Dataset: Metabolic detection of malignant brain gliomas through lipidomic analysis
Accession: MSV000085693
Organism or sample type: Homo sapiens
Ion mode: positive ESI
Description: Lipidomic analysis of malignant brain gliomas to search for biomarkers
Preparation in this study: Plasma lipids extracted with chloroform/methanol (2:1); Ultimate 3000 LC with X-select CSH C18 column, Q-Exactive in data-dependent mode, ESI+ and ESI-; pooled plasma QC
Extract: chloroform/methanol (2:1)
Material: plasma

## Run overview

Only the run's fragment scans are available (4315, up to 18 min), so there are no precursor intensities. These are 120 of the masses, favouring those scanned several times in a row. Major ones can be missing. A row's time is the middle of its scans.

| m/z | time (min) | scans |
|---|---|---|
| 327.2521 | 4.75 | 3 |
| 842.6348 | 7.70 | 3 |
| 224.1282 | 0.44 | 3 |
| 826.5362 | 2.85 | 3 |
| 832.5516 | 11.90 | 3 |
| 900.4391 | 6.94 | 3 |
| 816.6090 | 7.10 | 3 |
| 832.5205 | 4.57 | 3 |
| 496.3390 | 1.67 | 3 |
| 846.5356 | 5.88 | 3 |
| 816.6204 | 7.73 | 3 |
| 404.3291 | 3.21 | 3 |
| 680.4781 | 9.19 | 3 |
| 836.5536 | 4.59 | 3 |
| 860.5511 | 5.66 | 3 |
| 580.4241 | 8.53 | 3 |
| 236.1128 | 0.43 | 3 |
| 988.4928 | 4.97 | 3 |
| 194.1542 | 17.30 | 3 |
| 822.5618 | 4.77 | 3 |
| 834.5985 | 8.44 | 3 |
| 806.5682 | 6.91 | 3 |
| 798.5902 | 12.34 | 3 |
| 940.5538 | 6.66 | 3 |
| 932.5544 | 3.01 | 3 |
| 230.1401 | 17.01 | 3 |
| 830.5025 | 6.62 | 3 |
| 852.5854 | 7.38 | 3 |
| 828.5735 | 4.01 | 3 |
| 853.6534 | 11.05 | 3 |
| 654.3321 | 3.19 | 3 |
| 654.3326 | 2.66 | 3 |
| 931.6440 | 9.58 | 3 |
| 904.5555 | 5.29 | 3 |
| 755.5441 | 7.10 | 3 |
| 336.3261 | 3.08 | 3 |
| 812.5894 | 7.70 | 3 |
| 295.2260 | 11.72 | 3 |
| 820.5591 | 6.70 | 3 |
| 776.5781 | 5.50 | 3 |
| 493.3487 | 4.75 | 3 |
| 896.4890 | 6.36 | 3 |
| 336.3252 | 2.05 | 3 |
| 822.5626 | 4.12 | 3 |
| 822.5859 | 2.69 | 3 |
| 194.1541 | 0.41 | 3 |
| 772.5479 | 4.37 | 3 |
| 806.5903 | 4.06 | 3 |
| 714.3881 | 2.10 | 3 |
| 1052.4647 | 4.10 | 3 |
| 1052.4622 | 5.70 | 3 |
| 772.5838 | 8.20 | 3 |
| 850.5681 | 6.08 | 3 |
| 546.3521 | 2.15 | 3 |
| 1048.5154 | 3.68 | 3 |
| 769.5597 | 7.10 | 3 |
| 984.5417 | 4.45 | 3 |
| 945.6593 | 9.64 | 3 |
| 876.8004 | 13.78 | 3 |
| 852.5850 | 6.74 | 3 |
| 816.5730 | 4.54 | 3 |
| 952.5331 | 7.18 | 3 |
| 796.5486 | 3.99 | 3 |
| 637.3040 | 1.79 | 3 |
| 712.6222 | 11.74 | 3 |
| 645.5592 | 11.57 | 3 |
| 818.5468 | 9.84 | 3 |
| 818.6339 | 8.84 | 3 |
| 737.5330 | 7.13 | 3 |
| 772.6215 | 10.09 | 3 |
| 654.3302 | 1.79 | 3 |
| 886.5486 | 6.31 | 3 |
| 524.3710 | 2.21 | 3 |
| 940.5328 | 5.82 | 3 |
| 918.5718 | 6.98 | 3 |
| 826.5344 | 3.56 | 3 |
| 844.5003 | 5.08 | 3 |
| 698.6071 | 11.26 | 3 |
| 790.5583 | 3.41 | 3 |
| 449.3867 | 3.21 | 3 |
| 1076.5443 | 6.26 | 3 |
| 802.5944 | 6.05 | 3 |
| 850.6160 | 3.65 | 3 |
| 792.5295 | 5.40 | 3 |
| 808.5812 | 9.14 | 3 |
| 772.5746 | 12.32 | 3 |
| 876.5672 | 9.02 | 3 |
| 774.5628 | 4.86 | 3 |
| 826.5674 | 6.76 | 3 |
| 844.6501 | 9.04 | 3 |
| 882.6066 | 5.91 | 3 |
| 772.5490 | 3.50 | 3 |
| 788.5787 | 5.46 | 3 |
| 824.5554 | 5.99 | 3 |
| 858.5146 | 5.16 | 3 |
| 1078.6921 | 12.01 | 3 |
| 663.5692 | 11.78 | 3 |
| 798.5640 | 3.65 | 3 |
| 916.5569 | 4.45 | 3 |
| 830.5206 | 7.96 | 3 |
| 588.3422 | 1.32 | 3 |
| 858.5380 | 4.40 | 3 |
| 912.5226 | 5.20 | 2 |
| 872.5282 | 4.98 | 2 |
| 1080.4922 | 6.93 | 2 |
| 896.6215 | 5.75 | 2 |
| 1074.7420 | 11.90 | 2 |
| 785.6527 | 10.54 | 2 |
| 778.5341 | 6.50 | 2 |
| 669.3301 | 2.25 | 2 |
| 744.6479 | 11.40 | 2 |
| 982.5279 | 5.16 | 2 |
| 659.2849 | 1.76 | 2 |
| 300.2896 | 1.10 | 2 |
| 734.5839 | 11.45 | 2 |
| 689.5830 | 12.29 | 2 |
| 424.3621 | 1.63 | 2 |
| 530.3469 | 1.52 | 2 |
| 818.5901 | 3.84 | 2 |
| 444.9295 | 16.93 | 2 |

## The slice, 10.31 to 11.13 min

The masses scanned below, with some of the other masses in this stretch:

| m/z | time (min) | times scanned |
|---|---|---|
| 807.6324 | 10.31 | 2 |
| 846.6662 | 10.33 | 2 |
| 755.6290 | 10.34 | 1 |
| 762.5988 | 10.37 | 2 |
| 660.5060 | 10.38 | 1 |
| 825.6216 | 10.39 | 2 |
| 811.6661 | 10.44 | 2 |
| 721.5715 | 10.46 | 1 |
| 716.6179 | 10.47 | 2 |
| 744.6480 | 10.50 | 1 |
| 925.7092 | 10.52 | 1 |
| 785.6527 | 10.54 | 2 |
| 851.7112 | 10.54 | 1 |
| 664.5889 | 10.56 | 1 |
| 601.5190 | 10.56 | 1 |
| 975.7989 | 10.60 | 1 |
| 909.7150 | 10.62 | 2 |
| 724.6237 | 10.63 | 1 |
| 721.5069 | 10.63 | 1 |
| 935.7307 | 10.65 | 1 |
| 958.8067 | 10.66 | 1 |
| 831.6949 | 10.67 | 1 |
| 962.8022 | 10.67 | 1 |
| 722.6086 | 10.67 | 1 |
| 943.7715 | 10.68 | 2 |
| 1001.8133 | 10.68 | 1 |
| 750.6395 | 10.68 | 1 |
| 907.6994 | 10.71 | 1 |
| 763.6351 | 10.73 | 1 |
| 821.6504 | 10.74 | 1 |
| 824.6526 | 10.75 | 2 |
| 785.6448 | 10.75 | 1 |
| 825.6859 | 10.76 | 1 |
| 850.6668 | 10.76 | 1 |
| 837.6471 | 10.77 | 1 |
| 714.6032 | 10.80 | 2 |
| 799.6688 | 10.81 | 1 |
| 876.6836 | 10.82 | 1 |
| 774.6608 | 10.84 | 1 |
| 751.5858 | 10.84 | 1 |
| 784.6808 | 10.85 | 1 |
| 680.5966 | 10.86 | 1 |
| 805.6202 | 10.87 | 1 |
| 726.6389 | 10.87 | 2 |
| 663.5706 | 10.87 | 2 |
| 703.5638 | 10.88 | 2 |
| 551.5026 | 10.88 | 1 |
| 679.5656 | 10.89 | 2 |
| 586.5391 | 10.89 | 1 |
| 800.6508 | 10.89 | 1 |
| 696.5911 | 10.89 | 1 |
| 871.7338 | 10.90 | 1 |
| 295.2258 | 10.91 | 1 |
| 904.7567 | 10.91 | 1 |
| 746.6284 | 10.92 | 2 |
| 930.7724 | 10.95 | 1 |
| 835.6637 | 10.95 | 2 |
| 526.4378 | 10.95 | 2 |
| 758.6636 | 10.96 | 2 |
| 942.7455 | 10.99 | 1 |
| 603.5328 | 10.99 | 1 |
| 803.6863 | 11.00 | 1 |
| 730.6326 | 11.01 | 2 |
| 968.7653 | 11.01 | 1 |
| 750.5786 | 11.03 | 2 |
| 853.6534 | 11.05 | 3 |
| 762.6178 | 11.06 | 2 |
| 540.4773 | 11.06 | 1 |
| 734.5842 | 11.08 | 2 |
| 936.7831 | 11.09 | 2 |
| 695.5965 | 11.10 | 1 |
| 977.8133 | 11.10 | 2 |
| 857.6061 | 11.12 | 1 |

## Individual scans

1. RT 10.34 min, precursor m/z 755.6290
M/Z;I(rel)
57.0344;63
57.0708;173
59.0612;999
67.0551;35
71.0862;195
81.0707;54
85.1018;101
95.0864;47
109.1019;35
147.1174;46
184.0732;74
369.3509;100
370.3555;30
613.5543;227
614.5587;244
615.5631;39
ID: Small ions: 85.1018 C6H13+, 81.0707 C6H9+, 71.0862 C5H11+, 59.0612 C2H7N2+, 57.0708 C4H9+, 57.0344 C3H5O+.

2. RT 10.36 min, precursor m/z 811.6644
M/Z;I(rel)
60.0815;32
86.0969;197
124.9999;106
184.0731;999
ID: Probably SM 42:3;O2, C47H91N2O6P, as [M+H]+.
Peak assignments: 124.9999 C2H6O4P+; 86.0969 C5H12N+

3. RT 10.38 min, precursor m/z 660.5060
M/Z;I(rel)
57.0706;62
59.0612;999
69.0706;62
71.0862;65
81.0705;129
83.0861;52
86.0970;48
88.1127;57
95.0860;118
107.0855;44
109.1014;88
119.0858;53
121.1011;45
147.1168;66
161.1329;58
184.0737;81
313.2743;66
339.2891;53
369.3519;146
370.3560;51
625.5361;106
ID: Small ions: 161.1329 C12H17+, 147.1168 C11H15+, 119.0858 C9H11+, 109.1014 C8H13+, 95.0860 C7H11+, 88.1127 C5H14N+, 83.0861 C6H11+, 81.0705 C6H9+, 71.0862 C5H11+, 69.0706 C5H9+, 59.0612 C2H7N2+, 57.0706 C4H9+.

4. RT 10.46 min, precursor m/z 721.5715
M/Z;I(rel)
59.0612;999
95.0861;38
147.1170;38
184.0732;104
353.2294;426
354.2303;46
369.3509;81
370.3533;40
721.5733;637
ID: Candidate ion formulas, none certain: C42H77N2O7+ 0.30. Small ions: 59.0612 C2H7N2+.

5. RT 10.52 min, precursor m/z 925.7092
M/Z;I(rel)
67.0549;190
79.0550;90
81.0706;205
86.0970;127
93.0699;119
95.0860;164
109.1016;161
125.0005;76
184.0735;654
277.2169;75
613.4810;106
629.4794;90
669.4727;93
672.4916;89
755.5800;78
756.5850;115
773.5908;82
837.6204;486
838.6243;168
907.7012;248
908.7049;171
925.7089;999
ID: Mass differences fit H2O to 907.7012. Small ions: 109.1016 C8H13+, 95.0860 C7H11+, 93.0699 C7H9+, 86.0970 C5H12N+, 81.0706 C6H9+, 79.0550 C6H7+, 67.0549 C5H7+.

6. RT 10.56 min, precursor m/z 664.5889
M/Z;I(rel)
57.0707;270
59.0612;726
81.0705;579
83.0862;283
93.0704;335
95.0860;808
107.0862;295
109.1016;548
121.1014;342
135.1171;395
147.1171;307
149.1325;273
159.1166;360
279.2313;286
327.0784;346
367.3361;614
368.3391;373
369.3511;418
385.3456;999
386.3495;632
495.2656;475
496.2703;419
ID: Small ions: 149.1325 C11H17+, 147.1171 C11H15+, 135.1171 C10H15+, 121.1014 C9H13+, 109.1016 C8H13+, 107.0862 C8H11+, 95.0860 C7H11+, 93.0704 C7H9+, 83.0862 C6H11+, 81.0705 C6H9+, 59.0612 C2H7N2+, 57.0707 C4H9+.

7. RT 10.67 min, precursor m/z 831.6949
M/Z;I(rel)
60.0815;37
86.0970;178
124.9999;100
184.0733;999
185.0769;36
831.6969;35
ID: Ion formula probably C47H96N2O7P+. This ion alone may not settle the call.
Peak assignments: 831.6969 C47H96N2O7P+ (precursor); 124.9999 C2H6O4P+; 86.0970 C5H12N+

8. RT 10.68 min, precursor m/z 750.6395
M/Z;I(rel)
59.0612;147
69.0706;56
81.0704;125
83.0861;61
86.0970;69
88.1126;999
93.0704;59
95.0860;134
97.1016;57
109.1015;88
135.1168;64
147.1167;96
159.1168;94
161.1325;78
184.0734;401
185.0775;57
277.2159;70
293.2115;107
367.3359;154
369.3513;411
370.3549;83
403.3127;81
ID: Small ions: 161.1325 C12H17+, 159.1168 C12H15+, 147.1167 C11H15+, 135.1168 C10H15+, 109.1015 C8H13+, 97.1016 C7H13+, 95.0860 C7H11+, 93.0704 C7H9+, 88.1126 C5H14N+, 86.0970 C5H12N+, 83.0861 C6H11+, 81.0704 C6H9+, 69.0706 C5H9+, 59.0612 C2H7N2+.

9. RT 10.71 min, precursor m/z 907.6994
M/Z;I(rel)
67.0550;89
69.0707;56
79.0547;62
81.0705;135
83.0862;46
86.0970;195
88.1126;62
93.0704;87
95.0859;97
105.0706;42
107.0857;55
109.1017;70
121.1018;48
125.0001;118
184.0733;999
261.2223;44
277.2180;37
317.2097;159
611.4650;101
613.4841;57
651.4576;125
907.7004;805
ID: Ion formula probably C53H97NO8P+.

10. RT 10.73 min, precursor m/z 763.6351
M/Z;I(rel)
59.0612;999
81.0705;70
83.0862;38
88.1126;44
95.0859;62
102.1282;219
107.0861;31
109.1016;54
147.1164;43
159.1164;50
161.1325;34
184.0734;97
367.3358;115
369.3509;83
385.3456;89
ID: Ion formula probably C49H83N2O4+. This ion alone may not settle the call.
Peak assignments: 367.3358 C27H43+; 159.1164 C12H15+; 147.1164 C11H15+; 109.1016 C8H13+; 102.1282 C6H16N+; 95.0859 C7H11+; 88.1126 C5H14N+; 81.0705 C6H9+; 59.0612 C2H7N2+

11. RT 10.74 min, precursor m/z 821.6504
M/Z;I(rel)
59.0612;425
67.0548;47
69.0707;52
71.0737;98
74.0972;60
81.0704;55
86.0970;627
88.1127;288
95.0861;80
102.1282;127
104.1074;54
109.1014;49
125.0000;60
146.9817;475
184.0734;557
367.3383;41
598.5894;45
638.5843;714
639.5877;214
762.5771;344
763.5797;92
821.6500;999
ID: Likely formula C46H91N2O6P ([M+Na]+, ion C46H91N2NaO6P+).
Peak assignments: 821.6500 C46H91N2NaO6P+ (precursor); 762.5771 C43H82NNaO6P+ loss of C3H9N; 598.5894 C39H77NNaO+; 367.3383 C27H43+; 109.1014 C8H13+; 104.1074 C5H14NO+; 102.1282 C6H16N+; 95.0861 C7H11+; 88.1127 C5H14N+; 86.0970 C5H12N+; 81.0704 C6H9+; 74.0972 C4H12N+; 69.0707 C5H9+; 67.0548 C5H7+; 59.0612 C2H7N2+

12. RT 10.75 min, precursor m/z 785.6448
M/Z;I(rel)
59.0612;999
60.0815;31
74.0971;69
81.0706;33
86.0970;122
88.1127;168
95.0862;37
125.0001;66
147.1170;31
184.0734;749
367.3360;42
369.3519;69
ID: Small ions: 88.1127 C5H14N+, 86.0970 C5H12N+, 74.0971 C4H12N+, 59.0612 C2H7N2+.

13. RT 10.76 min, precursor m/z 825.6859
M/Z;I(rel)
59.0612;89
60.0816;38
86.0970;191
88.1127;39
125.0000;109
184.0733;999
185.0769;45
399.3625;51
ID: Ion formula C48H94N2O6P+; adduct and structure open.
Peak assignments: 399.3625 C28H47O+; 125.0000 C2H6O4P+; 86.0970 C5H12N+; 59.0612 C2H7N2+

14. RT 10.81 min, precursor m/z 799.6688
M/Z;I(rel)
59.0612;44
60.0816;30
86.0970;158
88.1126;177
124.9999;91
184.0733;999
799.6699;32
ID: Appears at about the same time as scan 11, and the two masses fit one molecule, C46H91N2O6P, as [M+Na]+ there and [M+H]+ here. sphingomyelin; SM 41:2;O2; C46H91N2O6P; [M+H]+.
Peak assignments: 799.6699 C46H92N2O6P+ (precursor); 124.9999 C2H6O4P+; 88.1126 C5H14N+; 86.0970 C5H12N+; 59.0612 C2H7N2+

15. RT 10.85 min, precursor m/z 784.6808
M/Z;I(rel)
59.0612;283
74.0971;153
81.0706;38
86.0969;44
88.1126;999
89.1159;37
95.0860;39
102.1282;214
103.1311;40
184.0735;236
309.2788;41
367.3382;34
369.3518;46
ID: Small ions: 102.1282 C6H16N+, 88.1126 C5H14N+, 74.0971 C4H12N+, 59.0612 C2H7N2+.

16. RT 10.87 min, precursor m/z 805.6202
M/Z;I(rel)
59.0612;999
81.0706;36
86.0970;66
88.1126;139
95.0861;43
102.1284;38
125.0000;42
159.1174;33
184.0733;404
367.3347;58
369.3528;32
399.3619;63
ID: Small ions: 88.1126 C5H14N+, 86.0970 C5H12N+, 59.0612 C2H7N2+.

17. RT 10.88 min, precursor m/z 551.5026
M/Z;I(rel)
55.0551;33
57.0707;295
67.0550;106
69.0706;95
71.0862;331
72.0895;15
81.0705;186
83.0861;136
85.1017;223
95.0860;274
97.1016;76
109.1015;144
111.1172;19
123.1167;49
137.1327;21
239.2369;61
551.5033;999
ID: Ion formula C35H67O4+; adduct and structure open. Likely class: Glycerolipids.
Peak assignments: 551.5033 C35H67O4+ (precursor); 239.2369 C16H31O+; 137.1327 C10H17+; 123.1167 C9H15+; 111.1172 C8H15+; 109.1015 C8H13+; 97.1016 C7H13+; 95.0860 C7H11+; 85.1017 C6H13+; 83.0861 C6H11+; 81.0705 C6H9+; 71.0862 C5H11+; 69.0706 C5H9+; 67.0550 C5H7+; 57.0707 C4H9+; 55.0551 C4H7+

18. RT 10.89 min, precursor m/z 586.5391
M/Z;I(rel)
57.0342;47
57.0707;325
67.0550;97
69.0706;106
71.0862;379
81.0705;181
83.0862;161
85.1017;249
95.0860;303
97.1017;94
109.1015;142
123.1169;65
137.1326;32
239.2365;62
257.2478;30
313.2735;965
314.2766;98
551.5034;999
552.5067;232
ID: The fragments point to diacylglycerol: DG 16:0_16:0, C35H68O5, [M+NH4]+.
Peak assignments: 551.5034 C35H67O4+ loss of H2O + NH3; 313.2735 C19H37O3+; 239.2365 C16H31O+; 123.1169 C9H15+; 109.1015 C8H13+; 97.1017 C7H13+; 95.0860 C7H11+; 85.1017 C6H13+; 83.0862 C6H11+; 81.0705 C6H9+; 71.0862 C5H11+; 69.0706 C5H9+; 67.0550 C5H7+; 57.0707 C4H9+; 57.0342 C3H5O+

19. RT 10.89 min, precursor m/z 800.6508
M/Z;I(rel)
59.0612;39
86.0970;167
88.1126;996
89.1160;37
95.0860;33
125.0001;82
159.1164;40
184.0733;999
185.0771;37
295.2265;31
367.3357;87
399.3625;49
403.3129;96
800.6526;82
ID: [M+H]+ of PC O-38:2, C46H90NO7P (rule-based lipid annotation). Sum composition; the individual chains are not resolved.
Peak assignments: 800.6526 C46H91NO7P+ (precursor); 399.3625 C28H47O+; 367.3357 C27H43+; 125.0001 C2H6O4P+; 88.1126 C5H14N+; 86.0970 C5H12N+

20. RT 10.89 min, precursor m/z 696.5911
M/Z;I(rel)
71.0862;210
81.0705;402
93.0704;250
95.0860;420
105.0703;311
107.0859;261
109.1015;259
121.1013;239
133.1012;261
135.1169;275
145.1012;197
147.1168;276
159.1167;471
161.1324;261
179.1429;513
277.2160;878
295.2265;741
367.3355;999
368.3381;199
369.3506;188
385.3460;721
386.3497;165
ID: Likely formula C45H74O4 ([M+NH4]+, ion C45H78NO4+). Likely class: Steroids and steroid derivatives.
Peak assignments: 385.3460 C27H45O+; 369.3506 C27H45+; 367.3355 C27H43+; 295.2265 C18H31O3+; 277.2160 C18H29O2+; 179.1429 C12H19O+; 161.1324 C12H17+; 159.1167 C12H15+; 147.1168 C11H15+; 145.1012 C11H13+; 135.1169 C10H15+; 133.1012 C10H13+; 121.1013 C9H13+; 109.1015 C8H13+; 107.0859 C8H11+; 105.0703 C8H9+; 95.0860 C7H11+; 93.0704 C7H9+; 81.0705 C6H9+; 71.0862 C5H11+

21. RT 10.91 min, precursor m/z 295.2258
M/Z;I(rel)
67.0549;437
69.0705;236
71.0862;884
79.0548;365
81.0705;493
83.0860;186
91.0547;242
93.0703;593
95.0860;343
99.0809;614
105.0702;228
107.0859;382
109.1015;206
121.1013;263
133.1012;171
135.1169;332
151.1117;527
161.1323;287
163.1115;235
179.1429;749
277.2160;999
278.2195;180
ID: Ion formula C18H31O3+; adduct and structure open. Likely class: Fatty Acyls.
Peak assignments: 277.2160 C18H29O2+ loss of H2O; 179.1429 C12H19O+ loss of C6H12O2; 163.1115 C11H15O+ loss of C7H16O2; 161.1323 C12H17+ loss of C6H14O3; 151.1117 C10H15O+ loss of C8H16O2; 135.1169 C10H15+ loss of C8H16O3; 133.1012 C10H13+ loss of C8H18O3; 121.1013 C9H13+ loss of C9H18O3; 109.1015 C8H13+ loss of C10H18O3; 107.0859 C8H11+ loss of C10H20O3; 105.0702 C8H9+ loss of C10H22O3; 99.0809 C6H11O+ loss of C12H20O2; 95.0860 C7H11+; 93.0703 C7H9+; 91.0547 C7H7+; 83.0860 C6H11+; 81.0705 C6H9+; 79.0548 C6H7+; 71.0862 C5H11+; 69.0705 C5H9+; 67.0549 C5H7+

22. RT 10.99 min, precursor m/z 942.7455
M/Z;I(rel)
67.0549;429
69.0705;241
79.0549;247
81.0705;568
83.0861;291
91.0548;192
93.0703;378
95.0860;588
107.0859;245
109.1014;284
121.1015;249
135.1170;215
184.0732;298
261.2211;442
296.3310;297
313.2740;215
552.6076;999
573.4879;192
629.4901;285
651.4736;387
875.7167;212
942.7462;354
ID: Small ions: 135.1170 C10H15+, 121.1015 C9H13+, 109.1014 C8H13+, 107.0859 C8H11+, 95.0860 C7H11+, 93.0703 C7H9+, 91.0548 C7H7+, 83.0861 C6H11+, 81.0705 C6H9+, 79.0549 C6H7+, 69.0705 C5H9+, 67.0549 C5H7+. Often a marker: 91.0548 (benzyl or tropylium); isomers are possible.

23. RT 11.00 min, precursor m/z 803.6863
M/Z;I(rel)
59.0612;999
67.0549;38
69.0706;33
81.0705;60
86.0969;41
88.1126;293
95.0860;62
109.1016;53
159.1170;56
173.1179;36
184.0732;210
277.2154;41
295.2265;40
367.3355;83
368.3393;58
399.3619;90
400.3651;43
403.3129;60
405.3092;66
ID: Small ions: 159.1170 C12H15+, 109.1016 C8H13+, 95.0860 C7H11+, 88.1126 C5H14N+, 81.0705 C6H9+, 59.0612 C2H7N2+.

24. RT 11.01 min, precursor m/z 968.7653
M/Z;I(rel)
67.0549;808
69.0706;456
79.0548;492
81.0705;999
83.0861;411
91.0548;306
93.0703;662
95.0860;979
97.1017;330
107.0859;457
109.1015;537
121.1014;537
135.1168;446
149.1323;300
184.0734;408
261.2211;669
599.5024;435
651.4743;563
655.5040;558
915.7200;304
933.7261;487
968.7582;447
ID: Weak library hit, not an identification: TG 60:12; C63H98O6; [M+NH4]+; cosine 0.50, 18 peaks. Small ions: 135.1168 C10H15+, 121.1014 C9H13+, 109.1015 C8H13+, 107.0859 C8H11+, 97.1017 C7H13+, 95.0860 C7H11+, 93.0703 C7H9+, 91.0548 C7H7+, 83.0861 C6H11+, 81.0705 C6H9+, 79.0548 C6H7+, 69.0706 C5H9+, 67.0549 C5H7+. Often a marker: 91.0548 (benzyl or tropylium); isomers are possible.

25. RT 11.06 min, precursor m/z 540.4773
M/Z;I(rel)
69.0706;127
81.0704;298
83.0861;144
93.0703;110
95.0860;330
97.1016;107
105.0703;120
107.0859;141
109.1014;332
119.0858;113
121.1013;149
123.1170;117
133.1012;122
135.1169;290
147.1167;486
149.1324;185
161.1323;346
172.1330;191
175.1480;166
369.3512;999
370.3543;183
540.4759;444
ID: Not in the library, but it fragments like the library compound (CC(C)CCCC(C)C1CCC2C3CC=C4CC(NC5(C(=O)O)CCCC5)CCC4(C)C3CCC12C) offset by +42.0470 = +C3H6. So [M+H]+ of C36H61NO2.
Peak assignments: 540.4759 C36H62NO2+ (precursor); 369.3512 C27H45+ loss of C9H17NO2; 175.1480 C13H19+; 172.1330 C9H18NO2+; 161.1323 C12H17+; 149.1324 C11H17+; 147.1167 C11H15+; 135.1169 C10H15+; 133.1012 C10H13+; 123.1170 C9H15+; 121.1013 C9H13+; 119.0858 C9H11+; 109.1014 C8H13+; 107.0859 C8H11+; 105.0703 C8H9+; 97.1016 C7H13+; 95.0860 C7H11+; 93.0703 C7H9+; 83.0861 C6H11+; 81.0704 C6H9+; 69.0706 C5H9+

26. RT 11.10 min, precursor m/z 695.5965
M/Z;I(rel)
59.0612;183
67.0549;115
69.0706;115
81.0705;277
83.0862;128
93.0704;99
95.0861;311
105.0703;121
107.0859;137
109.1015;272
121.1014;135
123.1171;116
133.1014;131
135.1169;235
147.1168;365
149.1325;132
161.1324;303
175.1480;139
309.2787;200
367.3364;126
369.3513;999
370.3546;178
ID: Ion formula probably C46H79O4+. Likely class: Steroids and steroid derivatives.
Peak assignments: 369.3513 C27H45+; 367.3364 C27H43+; 309.2787 C20H37O2+; 175.1480 C13H19+; 161.1324 C12H17+; 149.1325 C11H17+; 147.1168 C11H15+; 135.1169 C10H15+; 133.1014 C10H13+; 123.1171 C9H15+; 121.1014 C9H13+; 109.1015 C8H13+; 107.0859 C8H11+; 105.0703 C8H9+; 95.0861 C7H11+; 93.0704 C7H9+; 83.0862 C6H11+; 81.0705 C6H9+; 69.0706 C5H9+; 67.0549 C5H7+

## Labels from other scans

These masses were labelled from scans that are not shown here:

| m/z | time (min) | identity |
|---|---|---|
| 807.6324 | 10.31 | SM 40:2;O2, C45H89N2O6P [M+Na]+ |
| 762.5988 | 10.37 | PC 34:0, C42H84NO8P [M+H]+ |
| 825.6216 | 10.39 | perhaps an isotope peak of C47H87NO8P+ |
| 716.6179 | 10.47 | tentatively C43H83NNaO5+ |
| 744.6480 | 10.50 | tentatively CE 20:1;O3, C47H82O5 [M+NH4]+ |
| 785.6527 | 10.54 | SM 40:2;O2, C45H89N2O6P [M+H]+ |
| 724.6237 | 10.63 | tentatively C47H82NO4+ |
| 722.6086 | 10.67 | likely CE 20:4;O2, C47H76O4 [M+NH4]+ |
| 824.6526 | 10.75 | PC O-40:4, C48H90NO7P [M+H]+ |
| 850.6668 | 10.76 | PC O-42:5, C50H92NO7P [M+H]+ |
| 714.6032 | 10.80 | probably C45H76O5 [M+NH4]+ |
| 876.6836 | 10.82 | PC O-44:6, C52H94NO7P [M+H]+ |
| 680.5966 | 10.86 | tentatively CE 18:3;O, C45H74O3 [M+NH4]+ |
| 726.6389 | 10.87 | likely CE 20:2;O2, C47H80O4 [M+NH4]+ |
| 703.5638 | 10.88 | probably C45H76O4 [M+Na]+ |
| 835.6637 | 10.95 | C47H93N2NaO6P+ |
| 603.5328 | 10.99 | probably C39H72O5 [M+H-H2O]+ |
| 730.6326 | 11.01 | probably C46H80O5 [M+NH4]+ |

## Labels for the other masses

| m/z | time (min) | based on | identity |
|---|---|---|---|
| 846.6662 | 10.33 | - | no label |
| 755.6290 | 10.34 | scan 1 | no label |
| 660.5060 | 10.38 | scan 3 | no label |
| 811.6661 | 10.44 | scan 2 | likely SM 42:3;O2, C47H91N2O6P [M+H]+ |
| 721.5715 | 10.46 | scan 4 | no label |
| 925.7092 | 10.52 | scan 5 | no label |
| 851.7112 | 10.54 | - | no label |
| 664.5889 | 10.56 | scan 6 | no label |
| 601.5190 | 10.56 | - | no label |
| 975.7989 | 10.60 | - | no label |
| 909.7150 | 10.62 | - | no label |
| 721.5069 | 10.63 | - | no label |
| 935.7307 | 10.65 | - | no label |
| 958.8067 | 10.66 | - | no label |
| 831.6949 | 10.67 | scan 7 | tentatively C47H96N2O7P+ |
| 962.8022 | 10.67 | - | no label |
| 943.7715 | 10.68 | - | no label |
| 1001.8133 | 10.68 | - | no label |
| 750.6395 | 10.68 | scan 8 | no label |
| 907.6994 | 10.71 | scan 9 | perhaps an isotope peak of C53H97NO8P+ |
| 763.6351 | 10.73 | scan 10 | tentatively C49H83N2O4+ |
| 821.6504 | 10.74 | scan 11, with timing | probably [M+Na]+ of the molecule that gives 799.6688 (SM 41:2;O2) |
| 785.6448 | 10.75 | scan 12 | no label |
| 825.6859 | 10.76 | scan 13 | C48H94N2O6P+ |
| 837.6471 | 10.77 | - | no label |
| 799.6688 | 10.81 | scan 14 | SM 41:2;O2, C46H91N2O6P [M+H]+ |
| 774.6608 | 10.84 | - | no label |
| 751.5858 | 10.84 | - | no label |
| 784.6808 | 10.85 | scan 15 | no label |
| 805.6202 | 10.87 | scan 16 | no label |
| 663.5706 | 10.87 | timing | probably [M+H]+ of the molecule that gives 680.5966 (tentatively CE 18:3;O) |
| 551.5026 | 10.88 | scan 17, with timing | probably [M+H-H2O]+ of the molecule that gives 586.5391 (DG 16:0_16:0) |
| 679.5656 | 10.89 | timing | probably [M+H]+ of the molecule that gives 696.5911 (C45H74O4) |
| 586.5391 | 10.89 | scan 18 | DG 16:0_16:0, C35H68O5 [M+NH4]+ |
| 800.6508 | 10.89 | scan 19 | PC O-38:2, C46H90NO7P [M+H]+ |
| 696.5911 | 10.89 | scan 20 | probably C45H74O4 [M+NH4]+ |
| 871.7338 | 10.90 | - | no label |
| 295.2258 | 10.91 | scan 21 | C18H31O3+ |
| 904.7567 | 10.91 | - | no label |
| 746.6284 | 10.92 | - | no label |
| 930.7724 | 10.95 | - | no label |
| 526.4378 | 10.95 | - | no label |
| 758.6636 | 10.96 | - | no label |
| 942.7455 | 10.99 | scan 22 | no label |
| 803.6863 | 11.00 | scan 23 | no label |
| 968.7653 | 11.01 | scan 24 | no label |
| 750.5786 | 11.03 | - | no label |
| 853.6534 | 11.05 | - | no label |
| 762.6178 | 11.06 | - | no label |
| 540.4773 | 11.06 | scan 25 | probably C36H61NO2 [M+H]+ |
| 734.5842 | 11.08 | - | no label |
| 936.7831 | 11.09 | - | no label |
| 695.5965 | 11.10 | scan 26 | tentatively C46H79O4+ |
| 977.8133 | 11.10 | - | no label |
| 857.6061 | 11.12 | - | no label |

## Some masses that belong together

- At 10.81 min, 2 masses probably come from one molecule, SM 41:2;O2 (C46H91N2O6P): 799.6688 [M+H]+ and 821.6504 [M+Na]+.
- At 10.86 min, 2 masses probably come from one molecule, tentatively CE 18:3;O (C45H74O3): 680.5966 [M+NH4]+ and 663.5706 [M+H]+.
- At 10.89 min, 2 masses probably come from one molecule, DG 16:0_16:0 (C35H68O5): 586.5391 [M+NH4]+ and 551.5026 [M+H-H2O]+.
- At 10.89 min, 2 masses probably come from one molecule, C45H74O4: 696.5911 [M+NH4]+ and 679.5656 [M+H]+.